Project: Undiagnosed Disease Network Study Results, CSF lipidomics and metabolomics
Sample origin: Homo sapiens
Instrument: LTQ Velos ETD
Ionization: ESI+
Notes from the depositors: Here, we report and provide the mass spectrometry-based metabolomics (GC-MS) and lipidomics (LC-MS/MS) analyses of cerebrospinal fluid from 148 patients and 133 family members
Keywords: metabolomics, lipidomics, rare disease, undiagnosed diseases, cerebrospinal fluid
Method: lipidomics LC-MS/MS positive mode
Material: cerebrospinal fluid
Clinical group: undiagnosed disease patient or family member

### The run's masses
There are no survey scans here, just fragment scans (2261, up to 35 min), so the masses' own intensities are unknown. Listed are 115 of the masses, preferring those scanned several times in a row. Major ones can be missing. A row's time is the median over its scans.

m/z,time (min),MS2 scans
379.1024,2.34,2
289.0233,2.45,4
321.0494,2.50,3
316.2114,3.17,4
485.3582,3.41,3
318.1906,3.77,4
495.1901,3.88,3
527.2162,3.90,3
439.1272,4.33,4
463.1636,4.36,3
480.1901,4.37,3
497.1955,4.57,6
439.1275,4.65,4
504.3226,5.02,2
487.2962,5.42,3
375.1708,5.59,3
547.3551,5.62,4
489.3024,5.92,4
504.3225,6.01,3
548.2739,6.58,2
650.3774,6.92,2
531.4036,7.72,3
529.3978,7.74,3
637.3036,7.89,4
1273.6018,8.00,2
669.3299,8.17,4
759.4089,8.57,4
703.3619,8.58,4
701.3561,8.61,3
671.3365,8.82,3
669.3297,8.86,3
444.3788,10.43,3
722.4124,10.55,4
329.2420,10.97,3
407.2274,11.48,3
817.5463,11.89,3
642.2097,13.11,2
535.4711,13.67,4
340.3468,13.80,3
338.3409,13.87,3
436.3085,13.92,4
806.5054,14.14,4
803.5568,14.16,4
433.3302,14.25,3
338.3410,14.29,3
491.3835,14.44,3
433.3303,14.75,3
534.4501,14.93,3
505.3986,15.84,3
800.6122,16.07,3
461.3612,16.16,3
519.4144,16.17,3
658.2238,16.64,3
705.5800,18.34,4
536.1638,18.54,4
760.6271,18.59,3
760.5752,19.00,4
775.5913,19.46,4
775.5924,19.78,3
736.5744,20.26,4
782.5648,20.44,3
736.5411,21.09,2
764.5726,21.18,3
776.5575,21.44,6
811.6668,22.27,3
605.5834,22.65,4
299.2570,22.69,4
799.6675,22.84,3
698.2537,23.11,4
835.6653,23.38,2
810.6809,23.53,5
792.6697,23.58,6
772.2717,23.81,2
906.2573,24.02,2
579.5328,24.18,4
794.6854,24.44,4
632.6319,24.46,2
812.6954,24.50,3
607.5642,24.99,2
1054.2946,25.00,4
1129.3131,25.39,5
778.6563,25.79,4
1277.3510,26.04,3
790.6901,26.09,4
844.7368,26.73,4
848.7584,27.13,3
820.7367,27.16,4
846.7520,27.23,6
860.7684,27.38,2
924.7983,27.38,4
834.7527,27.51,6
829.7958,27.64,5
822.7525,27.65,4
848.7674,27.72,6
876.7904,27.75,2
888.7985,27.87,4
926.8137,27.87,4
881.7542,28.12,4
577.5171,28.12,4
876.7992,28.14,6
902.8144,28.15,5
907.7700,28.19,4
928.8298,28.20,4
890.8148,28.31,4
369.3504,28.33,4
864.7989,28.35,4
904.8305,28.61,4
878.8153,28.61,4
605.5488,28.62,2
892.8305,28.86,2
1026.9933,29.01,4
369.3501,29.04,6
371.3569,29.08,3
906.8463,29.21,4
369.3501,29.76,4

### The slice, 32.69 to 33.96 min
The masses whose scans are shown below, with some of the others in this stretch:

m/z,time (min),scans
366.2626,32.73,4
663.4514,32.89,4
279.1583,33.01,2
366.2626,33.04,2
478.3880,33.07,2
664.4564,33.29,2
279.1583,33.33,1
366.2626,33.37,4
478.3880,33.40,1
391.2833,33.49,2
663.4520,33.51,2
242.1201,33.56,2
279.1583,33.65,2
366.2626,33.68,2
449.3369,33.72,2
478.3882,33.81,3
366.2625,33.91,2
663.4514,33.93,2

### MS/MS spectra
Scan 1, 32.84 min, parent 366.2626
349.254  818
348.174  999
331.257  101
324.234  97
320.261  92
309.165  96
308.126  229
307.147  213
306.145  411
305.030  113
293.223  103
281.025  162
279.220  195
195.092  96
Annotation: Ion formula probably C21H36NO4+. Much of the strong signal is not assigned to this ion.

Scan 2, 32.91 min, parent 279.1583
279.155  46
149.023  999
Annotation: C16H23O4+; most likely C16H22O4 as [M+H]+. No structure assigned. Estimated probability 0.79. Likely class: Benzene and substituted derivatives.
Ranked candidates for C16H22O4 [M+H]+:
  Octyl hydrogen phthalate, CCCCCCCCOC(=O)c1ccccc1C(=O)O: 26%
  Dibutyl phthalate, CCCCOC(=O)c1ccccc1C(=O)OCCCC: 8%
  Diisobutyl phthalate, CC(C)COC(=O)c1ccccc1C(=O)OCC(C)C: 7%
  other: 59%
Assigned peaks:
  149.023 C8H5O3+ loss of C8H18O

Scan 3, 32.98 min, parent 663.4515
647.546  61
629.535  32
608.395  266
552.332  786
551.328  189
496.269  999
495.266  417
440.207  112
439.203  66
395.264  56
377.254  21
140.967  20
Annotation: Composition C42H64O4P+; not identified further.

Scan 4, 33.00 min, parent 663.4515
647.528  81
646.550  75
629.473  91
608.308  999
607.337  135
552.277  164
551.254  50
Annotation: Composition C42H64O4P+; not identified further. A better scan would help confirm this. Much of the strong signal is not assigned to this ion.

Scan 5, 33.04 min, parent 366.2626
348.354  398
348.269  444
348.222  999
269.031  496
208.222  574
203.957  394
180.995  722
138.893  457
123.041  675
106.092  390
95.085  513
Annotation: Ion formula probably C21H36NO4+. A better scan would help confirm this.

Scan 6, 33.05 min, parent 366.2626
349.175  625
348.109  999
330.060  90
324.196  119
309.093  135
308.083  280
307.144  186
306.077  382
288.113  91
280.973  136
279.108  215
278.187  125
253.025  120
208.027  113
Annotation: Ion formula probably C21H36NO4+. Much of the strong signal is not assigned to this ion.

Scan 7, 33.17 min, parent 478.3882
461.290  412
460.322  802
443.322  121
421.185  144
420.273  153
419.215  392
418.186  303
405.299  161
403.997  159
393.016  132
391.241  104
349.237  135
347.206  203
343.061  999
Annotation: Ion formula probably C29H52NO4+. Much of the strong signal is not assigned to this ion.

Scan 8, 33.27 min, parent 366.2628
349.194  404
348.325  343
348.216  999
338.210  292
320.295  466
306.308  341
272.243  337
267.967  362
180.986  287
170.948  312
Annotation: Ion formula probably C21H36NO4+. A better scan would help confirm this.

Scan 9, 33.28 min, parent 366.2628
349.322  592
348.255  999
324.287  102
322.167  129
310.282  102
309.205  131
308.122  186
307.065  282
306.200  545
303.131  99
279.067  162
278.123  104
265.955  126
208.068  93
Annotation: Ion formula probably C21H36NO4+. Much of the strong signal is not assigned to this ion.

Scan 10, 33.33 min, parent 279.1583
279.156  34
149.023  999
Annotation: C16H23O4+; most likely C16H22O4 as [M+H]+. No structure assigned. Estimated probability 0.80. Likely class: Benzene and substituted derivatives.
Ranked candidates for C16H22O4 [M+H]+:
  Dibutyl phthalate, CCCCOC(=O)c1ccccc1C(=O)OCCCC: 27%
  Diisobutyl phthalate, CC(C)COC(=O)c1ccccc1C(=O)OCC(C)C: 5%
  Octyl hydrogen phthalate, CCCCCCCCOC(=O)c1ccccc1C(=O)O: 5%
  other: 63%
Assigned peaks:
  149.023 C8H5O3+ loss of C8H18O
  279.156 C16H23O4+ (precursor)

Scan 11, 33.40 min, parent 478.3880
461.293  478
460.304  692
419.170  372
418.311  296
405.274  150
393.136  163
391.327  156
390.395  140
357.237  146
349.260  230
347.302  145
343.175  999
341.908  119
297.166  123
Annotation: Ion formula probably C29H52NO4+. Much of the strong signal is not assigned to this ion.

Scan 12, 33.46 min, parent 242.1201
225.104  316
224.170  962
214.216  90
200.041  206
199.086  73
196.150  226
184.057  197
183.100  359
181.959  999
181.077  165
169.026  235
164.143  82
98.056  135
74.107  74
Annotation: Ion formula probably C12H20NO2S+. A better scan would help confirm this. Much of the strong signal is not assigned to this ion.

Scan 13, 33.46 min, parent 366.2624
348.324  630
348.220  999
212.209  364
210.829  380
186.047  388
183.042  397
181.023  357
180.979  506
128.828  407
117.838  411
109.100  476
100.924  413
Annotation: Ion formula probably C21H36NO4+. A better scan would help confirm this.

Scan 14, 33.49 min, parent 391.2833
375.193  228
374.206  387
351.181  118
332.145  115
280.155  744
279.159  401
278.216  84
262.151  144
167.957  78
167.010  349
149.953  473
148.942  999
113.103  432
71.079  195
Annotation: Ion formula probably C24H39O4+. Much of the strong signal is not assigned to this ion.

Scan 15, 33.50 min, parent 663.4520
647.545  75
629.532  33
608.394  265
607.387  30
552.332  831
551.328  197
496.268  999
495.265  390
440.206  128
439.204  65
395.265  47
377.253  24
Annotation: Composition C42H64O4P+; not identified further.

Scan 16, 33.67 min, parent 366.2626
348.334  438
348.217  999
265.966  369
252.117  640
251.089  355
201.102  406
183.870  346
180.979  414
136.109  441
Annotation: Ion formula probably C21H36NO4+. A better scan would help confirm this.

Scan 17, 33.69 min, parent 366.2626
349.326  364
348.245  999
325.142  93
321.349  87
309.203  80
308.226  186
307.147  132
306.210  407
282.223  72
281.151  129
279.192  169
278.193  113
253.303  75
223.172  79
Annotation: Ion formula probably C21H36NO4+. Much of the strong signal is not assigned to this ion.

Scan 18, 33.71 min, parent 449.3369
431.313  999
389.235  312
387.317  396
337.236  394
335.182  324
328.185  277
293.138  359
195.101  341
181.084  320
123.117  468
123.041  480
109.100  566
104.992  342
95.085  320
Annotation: Low-mass fragments fit 123.117 C9H15+, 109.100 C8H13+, 95.085 C7H11+.

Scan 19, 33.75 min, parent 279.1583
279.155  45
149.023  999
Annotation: C16H23O4+; most likely C16H22O4 as [M+H]+. No structure assigned. Estimated probability 0.79. Likely class: Benzene and substituted derivatives.
Ranked candidates for C16H22O4 [M+H]+:
  Dibutyl phthalate, CCCCOC(=O)c1ccccc1C(=O)OCCCC: 27%
  Diisobutyl phthalate, CC(C)COC(=O)c1ccccc1C(=O)OCC(C)C: 7%
  Octyl hydrogen phthalate, CCCCCCCCOC(=O)c1ccccc1C(=O)O: 7%
  other: 59%
Assigned peaks:
  149.023 C8H5O3+ loss of C8H18O

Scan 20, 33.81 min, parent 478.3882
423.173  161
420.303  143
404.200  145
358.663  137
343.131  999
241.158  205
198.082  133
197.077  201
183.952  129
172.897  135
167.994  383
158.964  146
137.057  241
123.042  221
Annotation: Ion formula probably C29H52NO4+. A better scan would help confirm this.

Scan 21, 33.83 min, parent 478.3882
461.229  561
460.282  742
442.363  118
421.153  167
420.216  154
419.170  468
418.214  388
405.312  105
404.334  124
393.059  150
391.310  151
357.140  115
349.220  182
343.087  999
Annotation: Ion formula probably C29H52NO4+. A better scan would help confirm this. Much of the strong signal is not assigned to this ion.

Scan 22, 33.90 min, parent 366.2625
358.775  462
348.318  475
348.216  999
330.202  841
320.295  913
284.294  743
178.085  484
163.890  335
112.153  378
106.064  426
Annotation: Ion formula probably C21H36NO4+. A better scan would help confirm this.

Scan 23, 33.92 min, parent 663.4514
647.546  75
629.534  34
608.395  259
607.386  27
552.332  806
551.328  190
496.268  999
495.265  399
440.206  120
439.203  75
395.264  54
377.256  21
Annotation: Composition C42H64O4P+; not identified further.

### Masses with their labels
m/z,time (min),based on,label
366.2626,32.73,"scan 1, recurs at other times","tentatively C21H36NO4+ (the spectrum may be mixed) (perhaps background, or a peak's tail)"
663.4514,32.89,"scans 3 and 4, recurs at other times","probably C42H64O4P+ (perhaps background, or a peak's tail)"
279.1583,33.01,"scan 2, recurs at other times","probably C16H22O4 [M+H]+ (perhaps background, or a peak's tail)"
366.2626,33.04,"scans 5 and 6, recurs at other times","tentatively C21H36NO4+ (perhaps background, or a peak's tail)"
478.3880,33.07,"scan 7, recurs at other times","tentatively C29H52NO4+ (the spectrum may be mixed) (perhaps background, or a peak's tail)"
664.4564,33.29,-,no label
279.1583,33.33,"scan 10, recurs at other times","probably C16H22O4 [M+H]+ (perhaps background, or a peak's tail)"
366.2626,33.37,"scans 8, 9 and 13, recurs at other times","tentatively C21H36NO4+ (perhaps background, or a peak's tail)"
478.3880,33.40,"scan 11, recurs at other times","tentatively C29H52NO4+ (the spectrum may be mixed) (perhaps background, or a peak's tail)"
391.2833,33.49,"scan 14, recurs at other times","tentatively C24H39O4+ (the spectrum may be mixed) (perhaps background, or a peak's tail)"
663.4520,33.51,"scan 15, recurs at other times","probably C42H64O4P+ (perhaps background, or a peak's tail)"
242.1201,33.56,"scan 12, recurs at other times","tentatively C12H20NO2S+ (the spectrum may be mixed) (perhaps background, or a peak's tail)"
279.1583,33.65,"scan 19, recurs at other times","probably C16H22O4 [M+H]+ (perhaps background, or a peak's tail)"
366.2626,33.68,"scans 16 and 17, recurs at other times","tentatively C21H36NO4+ (perhaps background, or a peak's tail)"
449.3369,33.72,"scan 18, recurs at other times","no label (perhaps background, or a peak's tail)"
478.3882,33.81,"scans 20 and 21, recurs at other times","tentatively C29H52NO4+ (perhaps background, or a peak's tail)"
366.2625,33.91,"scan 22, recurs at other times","tentatively C21H36NO4+ (perhaps background, or a peak's tail)"
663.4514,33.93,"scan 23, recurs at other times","probably C42H64O4P+ (perhaps background, or a peak's tail)"